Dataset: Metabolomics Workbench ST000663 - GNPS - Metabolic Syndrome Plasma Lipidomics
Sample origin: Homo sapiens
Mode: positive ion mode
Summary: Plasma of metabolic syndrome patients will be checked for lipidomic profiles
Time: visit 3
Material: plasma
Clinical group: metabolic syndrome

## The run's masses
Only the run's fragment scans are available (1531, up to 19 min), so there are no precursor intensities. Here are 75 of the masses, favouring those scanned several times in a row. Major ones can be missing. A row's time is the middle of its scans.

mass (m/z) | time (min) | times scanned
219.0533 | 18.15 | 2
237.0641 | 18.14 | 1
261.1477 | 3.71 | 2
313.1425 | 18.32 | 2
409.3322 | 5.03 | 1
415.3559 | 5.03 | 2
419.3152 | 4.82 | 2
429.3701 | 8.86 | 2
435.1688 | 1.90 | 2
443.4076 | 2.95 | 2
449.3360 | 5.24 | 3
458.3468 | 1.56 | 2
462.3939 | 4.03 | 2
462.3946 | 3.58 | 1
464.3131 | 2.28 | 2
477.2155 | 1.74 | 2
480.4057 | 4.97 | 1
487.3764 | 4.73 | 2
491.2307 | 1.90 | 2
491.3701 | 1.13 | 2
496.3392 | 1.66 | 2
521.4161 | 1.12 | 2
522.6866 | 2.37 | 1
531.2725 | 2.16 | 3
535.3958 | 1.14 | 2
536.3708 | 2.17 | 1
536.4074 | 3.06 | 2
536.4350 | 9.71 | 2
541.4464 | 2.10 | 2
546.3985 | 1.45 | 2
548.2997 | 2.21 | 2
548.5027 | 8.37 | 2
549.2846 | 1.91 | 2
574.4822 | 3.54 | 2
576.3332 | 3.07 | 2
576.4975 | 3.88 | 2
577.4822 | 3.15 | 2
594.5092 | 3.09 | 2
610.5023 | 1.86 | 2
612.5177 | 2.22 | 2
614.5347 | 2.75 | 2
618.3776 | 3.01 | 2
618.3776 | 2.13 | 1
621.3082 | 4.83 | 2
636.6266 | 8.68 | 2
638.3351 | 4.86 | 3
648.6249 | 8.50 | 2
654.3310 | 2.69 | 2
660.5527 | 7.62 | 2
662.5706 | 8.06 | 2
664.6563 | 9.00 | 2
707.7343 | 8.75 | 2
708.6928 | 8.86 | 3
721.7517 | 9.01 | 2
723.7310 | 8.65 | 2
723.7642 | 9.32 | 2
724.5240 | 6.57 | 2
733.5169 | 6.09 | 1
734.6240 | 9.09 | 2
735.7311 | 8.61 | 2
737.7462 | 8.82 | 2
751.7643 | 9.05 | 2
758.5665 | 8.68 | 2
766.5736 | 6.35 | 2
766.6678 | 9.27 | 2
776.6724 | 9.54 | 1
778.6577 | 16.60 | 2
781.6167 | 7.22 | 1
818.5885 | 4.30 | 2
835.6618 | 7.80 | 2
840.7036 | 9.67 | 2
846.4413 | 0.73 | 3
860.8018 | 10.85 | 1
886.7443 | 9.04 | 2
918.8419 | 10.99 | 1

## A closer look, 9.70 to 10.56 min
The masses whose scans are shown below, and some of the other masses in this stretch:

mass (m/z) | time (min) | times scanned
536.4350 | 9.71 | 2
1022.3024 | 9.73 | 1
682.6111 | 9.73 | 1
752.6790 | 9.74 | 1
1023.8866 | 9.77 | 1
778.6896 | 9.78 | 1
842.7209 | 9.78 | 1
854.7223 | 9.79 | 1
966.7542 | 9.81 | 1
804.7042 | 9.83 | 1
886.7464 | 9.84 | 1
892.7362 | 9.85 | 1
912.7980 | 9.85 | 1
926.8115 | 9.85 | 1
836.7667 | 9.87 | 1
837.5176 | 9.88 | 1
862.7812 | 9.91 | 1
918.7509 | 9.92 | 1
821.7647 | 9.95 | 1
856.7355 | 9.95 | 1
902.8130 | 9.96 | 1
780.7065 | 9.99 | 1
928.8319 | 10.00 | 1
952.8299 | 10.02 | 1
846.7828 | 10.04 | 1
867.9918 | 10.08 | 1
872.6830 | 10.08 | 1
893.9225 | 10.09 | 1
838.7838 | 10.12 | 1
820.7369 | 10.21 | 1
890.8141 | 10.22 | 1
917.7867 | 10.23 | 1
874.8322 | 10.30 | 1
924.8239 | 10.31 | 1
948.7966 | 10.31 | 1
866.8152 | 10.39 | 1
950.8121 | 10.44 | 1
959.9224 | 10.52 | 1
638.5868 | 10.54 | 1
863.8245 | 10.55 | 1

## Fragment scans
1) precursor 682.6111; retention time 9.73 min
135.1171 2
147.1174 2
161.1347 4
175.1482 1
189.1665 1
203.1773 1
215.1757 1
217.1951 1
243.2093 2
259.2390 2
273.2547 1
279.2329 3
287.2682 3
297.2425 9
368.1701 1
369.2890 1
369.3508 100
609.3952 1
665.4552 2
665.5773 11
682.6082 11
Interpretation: Lipid CE 18:2;O (C45H76O3, [M+NH4]+); chains and positions are not fixed.
Fragment ions: 682.6082: C45H80NO3+ (precursor); 369.3508: C27H45+; 297.2425: C18H33O3+

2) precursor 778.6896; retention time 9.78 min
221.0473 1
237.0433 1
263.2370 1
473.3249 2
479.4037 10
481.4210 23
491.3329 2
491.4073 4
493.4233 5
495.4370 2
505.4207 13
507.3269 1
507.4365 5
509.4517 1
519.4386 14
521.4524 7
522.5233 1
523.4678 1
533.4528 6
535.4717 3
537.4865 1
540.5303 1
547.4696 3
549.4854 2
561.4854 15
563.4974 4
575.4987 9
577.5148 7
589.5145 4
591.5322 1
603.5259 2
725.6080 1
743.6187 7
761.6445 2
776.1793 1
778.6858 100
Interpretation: [M+NH4]+ of TG 45:2, C48H88O6 (rule-based lipid annotation).
Fragment ions: 778.6858: C48H92NO6+ (precursor); 591.5322: C38H71O4+; 561.4854: C36H65O4+; 549.4854: C35H65O4+; 547.4696: C35H63O4+; 537.4865: C34H65O4+; 535.4717: C34H63O4+; 522.5233: C34H68NO2+; 519.4386: C33H59O4+; 493.4233: C31H57O4+; 491.4073: C31H55O4+; 263.2370: C18H31O+

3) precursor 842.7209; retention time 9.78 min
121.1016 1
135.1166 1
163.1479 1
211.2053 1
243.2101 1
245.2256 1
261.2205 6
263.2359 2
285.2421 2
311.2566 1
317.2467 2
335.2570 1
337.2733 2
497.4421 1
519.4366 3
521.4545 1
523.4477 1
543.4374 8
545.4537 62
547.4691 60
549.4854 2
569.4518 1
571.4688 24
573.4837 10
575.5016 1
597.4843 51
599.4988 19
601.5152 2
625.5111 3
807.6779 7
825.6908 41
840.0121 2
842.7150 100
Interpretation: Formula only (level 4): ion C53H96NO6+; adduct uncertain.
Fragment ions: 842.7150: C53H96NO6+ (precursor); 597.4843: C39H65O4+; 571.4688: C37H63O4+; 547.4691: C35H63O4+; 545.4537: C35H61O4+; 543.4374: C35H59O4+; 261.2205: C18H29O+

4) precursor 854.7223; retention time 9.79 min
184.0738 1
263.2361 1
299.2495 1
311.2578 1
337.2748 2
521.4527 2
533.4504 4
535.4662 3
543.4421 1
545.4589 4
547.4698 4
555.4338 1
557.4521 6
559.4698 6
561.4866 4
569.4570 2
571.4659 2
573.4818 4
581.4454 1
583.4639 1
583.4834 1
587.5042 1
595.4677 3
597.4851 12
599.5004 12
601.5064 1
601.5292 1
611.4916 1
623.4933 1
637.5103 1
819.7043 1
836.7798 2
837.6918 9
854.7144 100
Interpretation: Level 3: TG 51:6 | C54H92O6 | [M+NH4]+.
Fragment ions: 854.7144: C54H96NO6+ (precursor); 837.6918: C54H93O6+ (NH3 lost); 623.4933: C40H65NO4+•; 599.5004: C39H67O4+; 597.4851: C39H65O4+; 587.5042: C38H67O4+; 569.4570: C37H61O4+; 561.4866: C36H65O4+; 559.4698: C36H63O4+; 547.4698: C35H63O4+; 545.4589: C35H61O4+; 543.4421: C35H59O4+; 337.2748: C21H37O3+; 311.2578: C19H35O3+; 263.2361: C18H31O+

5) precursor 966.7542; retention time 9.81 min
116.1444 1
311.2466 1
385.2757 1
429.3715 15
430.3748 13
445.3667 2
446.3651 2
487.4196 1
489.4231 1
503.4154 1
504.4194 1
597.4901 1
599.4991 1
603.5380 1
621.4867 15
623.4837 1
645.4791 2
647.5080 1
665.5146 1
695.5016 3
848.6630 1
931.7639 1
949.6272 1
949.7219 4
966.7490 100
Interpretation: triacylglycerol; TG 60:13; C63H96O6; [M+NH4]+. Sum composition; the individual chains are not resolved.
Fragment ions: 966.7490: C63H100NO6+ (precursor); 949.7219: C63H97O6+ (NH3 lost); 695.5016: C47H67O4+; 645.4791: C42H63NO4+•; 623.4837: C44H63O2+; 621.4867: C41H65O4+; 446.3651: C28H48NO3+; 445.3667: C29H49O3+; 429.3715: C29H49O2+; 385.2757: C25H37O3+; 116.1444: C7H18N+

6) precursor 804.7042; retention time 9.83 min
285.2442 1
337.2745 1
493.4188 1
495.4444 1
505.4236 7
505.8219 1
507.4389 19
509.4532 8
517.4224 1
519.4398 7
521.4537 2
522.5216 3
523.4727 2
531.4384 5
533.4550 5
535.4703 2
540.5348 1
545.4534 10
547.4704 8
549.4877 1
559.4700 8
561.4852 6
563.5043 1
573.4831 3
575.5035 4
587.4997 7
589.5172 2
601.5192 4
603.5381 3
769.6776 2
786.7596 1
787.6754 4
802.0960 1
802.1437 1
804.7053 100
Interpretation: Ion formula C50H94NO6+; adduct and structure open. Class: Glycerolipids.
Fragment ions: 804.7053: C50H94NO6+ (precursor); 603.5381: C39H71O4+; 601.5192: C39H69O4+; 589.5172: C38H69O4+; 587.4997: C38H67O4+; 575.5035: C37H67O4+; 563.5043: C36H67O4+; 561.4852: C36H65O4+; 559.4700: C36H63O4+; 549.4877: C35H65O4+; 547.4704: C35H63O4+; 545.4534: C35H61O4+; 540.5348: C34H70NO3+; 535.4703: C34H63O4+; 533.4550: C34H61O4+; 531.4384: C34H59O4+; 523.4727: C33H63O4+; 522.5216: C34H68NO2+; 521.4537: C33H61O4+; 519.4398: C33H59O4+; 517.4224: C33H57O4+; 509.4532: C32H61O4+; 507.4389: C32H59O4+; 505.4236: C32H57O4+; 495.4444: C31H59O4+

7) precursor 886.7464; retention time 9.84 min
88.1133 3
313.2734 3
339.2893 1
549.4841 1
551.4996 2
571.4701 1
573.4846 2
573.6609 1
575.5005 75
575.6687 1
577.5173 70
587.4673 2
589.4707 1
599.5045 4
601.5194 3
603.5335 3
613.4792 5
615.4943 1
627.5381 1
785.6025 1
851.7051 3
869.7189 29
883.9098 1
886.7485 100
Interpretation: Best ion formula, uncertain: C55H100NO7+.
Fragment ions: 886.7485: C55H100NO7+ (precursor); 869.7189: C55H97O7+ (NH3 lost); 613.4792: C39H65O5+; 603.5335: C39H71O4+; 599.5045: C39H67O4+; 577.5173: C37H69O4+; 575.5005: C37H67O4+

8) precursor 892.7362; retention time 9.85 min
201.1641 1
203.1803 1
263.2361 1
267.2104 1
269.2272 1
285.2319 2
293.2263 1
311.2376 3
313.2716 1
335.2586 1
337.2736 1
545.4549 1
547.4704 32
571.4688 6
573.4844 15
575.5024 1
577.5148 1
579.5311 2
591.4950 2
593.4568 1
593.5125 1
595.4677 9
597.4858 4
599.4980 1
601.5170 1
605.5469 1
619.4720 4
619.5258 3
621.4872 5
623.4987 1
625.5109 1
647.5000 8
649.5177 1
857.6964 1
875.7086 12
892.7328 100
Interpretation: [M+NH4]+ of TG 54:8, C57H94O6 (rule-based lipid annotation).
Fragment ions: 892.7328: C57H98NO6+ (precursor); 875.7086: C57H95O6+ (NH3 lost); 647.5000: C43H67O4+; 621.4872: C41H65O4+; 619.5258: C39H71O5+; 619.4720: C41H63O4+; 597.4858: C39H65O4+; 593.5125: C37H69O5+; 591.4950: C37H67O5+; 579.5311: C37H71O4+; 573.4844: C37H65O4+; 571.4688: C37H63O4+; 547.4704: C35H63O4+; 545.4549: C35H61O4+; 337.2736: C21H37O3+; 311.2376: C22H31O+

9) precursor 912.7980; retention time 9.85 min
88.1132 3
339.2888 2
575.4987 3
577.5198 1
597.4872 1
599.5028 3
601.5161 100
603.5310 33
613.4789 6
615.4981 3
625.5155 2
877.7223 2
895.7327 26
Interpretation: [M+NH4]+ of TG 55:5, C58H102O6 (rule-based lipid annotation).
Fragment ions: 613.4789: C39H65O5+; 603.5310: C39H71O4+; 601.5161: C39H69O4+

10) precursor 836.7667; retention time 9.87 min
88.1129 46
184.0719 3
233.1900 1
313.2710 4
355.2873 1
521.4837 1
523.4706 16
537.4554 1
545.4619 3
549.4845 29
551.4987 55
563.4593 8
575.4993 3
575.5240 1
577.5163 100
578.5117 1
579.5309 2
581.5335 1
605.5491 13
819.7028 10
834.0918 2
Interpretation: Ion formula C52H102NO6+; adduct and structure open.
Fragment ions: 605.5491: C39H73O4+; 577.5163: C37H69O4+; 549.4845: C35H65O4+; 523.4706: C33H63O4+

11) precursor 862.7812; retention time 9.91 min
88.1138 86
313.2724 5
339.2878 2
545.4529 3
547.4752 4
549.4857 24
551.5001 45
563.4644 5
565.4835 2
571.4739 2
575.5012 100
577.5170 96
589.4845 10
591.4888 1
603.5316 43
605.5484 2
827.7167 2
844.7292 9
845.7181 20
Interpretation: Ion formula C54H104NO6+; adduct and structure open. Class: Glycerolipids.
Fragment ions: 603.5316: C39H71O4+; 577.5170: C37H69O4+; 575.5012: C37H67O4+; 563.4644: C35H63O5+; 551.5001: C35H67O4+; 549.4857: C35H65O4+; 313.2724: C19H37O3+

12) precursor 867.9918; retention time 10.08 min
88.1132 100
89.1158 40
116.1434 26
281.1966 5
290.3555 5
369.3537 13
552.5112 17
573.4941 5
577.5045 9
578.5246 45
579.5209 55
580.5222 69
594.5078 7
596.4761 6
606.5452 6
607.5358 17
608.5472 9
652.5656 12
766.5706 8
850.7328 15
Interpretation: Small ions: 116.1434 C7H18N+, 88.1132 C5H14N+.

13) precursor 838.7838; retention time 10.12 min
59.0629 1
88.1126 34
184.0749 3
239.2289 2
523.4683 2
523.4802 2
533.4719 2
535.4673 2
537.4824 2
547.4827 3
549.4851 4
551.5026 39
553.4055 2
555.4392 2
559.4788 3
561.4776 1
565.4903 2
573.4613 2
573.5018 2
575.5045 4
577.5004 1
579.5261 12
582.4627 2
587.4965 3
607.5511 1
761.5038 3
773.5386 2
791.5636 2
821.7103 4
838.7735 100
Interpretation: Ion formula C52H104NO6+; adduct and structure open. Class: Glycerolipids.
Fragment ions: 551.5026: C35H67O4+

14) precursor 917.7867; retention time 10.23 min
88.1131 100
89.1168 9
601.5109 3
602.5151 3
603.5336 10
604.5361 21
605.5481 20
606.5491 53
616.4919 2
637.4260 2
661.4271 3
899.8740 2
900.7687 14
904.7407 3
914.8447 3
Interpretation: Neutral losses: NH3 to 900.7687. Small ions: 88.1131 C5H14N+.

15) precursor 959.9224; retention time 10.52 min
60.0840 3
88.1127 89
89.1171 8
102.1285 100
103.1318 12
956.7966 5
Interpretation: Small ions: 102.1285 C6H16N+, 88.1127 C5H14N+.

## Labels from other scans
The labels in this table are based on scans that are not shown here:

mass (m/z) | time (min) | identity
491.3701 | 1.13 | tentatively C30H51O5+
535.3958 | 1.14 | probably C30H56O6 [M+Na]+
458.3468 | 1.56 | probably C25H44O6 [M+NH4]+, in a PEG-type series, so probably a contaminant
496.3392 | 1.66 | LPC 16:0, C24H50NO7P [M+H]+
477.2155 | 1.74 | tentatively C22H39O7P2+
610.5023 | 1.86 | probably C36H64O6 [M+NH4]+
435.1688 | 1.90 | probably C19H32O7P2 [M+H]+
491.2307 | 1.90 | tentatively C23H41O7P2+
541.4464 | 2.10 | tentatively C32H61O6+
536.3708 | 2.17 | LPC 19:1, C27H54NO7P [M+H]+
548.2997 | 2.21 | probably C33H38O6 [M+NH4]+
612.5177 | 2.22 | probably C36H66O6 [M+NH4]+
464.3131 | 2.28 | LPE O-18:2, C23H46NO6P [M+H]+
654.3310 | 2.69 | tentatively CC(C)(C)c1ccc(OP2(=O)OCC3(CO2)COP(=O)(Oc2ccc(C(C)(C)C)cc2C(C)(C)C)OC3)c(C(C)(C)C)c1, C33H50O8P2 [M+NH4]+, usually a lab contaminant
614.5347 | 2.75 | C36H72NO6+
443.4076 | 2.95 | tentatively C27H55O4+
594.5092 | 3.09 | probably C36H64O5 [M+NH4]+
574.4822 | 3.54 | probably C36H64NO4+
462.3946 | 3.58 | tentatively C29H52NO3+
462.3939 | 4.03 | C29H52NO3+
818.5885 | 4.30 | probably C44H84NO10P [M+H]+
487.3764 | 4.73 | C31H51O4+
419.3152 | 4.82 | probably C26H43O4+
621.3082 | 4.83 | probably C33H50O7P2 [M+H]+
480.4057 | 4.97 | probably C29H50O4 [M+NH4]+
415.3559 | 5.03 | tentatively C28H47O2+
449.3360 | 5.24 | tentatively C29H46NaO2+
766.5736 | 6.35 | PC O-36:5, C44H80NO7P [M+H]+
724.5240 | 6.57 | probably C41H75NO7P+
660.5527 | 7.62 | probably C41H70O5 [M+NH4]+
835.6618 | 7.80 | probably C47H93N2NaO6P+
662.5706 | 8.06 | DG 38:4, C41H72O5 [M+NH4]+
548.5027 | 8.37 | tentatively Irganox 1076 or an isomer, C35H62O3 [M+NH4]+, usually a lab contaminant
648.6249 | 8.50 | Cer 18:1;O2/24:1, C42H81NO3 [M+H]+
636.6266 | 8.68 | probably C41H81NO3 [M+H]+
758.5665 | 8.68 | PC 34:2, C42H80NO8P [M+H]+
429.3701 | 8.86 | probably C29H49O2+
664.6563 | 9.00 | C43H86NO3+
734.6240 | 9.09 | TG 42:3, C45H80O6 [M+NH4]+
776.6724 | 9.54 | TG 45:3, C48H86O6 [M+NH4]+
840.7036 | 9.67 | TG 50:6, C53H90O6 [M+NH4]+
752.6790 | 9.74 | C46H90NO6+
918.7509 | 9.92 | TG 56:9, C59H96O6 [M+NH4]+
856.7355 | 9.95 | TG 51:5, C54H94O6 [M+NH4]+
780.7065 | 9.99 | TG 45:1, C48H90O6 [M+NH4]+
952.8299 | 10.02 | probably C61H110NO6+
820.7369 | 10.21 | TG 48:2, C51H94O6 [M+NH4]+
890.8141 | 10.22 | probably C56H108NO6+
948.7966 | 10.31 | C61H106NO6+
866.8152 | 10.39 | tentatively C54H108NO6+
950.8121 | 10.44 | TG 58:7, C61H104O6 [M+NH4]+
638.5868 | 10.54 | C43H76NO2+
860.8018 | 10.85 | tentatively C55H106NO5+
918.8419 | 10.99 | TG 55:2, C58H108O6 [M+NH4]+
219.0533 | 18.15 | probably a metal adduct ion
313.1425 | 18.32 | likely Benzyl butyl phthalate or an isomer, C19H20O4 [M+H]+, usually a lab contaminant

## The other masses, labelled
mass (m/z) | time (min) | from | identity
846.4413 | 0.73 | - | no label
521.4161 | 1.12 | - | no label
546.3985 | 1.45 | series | likely an ethoxylated polymer, one of a series with steps of C2H4O
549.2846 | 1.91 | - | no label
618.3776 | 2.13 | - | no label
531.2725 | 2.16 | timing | probably [M+H]+ of the molecule that gives 548.2997 (C33H38O6)
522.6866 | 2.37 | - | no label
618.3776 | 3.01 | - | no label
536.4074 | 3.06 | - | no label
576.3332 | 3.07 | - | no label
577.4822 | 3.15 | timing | probably [M+H]+ of the molecule that gives 594.5092 (C36H64O5)
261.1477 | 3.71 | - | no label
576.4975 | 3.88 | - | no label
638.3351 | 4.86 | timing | probably [M+NH4]+ of the molecule that gives 621.3082 (C33H50O7P2)
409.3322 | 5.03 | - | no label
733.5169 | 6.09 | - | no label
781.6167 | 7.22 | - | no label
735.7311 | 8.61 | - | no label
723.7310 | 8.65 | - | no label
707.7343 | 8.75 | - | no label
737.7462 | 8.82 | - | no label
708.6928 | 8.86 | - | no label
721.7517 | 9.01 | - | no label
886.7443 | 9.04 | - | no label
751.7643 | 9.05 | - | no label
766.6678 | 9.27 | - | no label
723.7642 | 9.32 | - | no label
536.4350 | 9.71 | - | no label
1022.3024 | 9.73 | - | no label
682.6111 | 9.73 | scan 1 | CE 18:2;O, C45H76O3 [M+NH4]+
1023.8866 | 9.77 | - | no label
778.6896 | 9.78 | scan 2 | TG 45:2, C48H88O6 [M+NH4]+
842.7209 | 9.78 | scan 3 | C53H96NO6+
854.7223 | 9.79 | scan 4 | TG 51:6, C54H92O6 [M+NH4]+
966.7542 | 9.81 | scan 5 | TG 60:13, C63H96O6 [M+NH4]+
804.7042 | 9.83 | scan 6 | C50H94NO6+
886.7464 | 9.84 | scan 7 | tentatively C55H100NO7+
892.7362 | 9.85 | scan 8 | TG 54:8, C57H94O6 [M+NH4]+
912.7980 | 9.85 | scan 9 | TG 55:5, C58H102O6 [M+NH4]+
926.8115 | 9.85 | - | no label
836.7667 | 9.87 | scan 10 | C52H102NO6+
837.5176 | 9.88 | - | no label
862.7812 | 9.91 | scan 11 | C54H104NO6+
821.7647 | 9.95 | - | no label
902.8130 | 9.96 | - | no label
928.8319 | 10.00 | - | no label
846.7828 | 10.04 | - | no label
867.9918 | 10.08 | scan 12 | no label
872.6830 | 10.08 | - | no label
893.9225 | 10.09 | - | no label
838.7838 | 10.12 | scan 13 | C52H104NO6+
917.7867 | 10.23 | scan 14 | no label
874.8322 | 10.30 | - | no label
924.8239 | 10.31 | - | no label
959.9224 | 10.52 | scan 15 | no label
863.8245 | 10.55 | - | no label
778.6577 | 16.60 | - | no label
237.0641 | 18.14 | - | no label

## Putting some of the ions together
- At 2.21 min, 2 masses probably come from one molecule, C33H38O6: 548.2997 [M+NH4]+ and 531.2725 [M+H]+.
- At 3.09 min, 2 masses probably come from one molecule, C36H64O5: 594.5092 [M+NH4]+ and 577.4822 [M+H]+.
- At 4.83 min, 2 masses probably come from one molecule, C33H50O7P2: 621.3082 [M+H]+ and 638.3351 [M+NH4]+.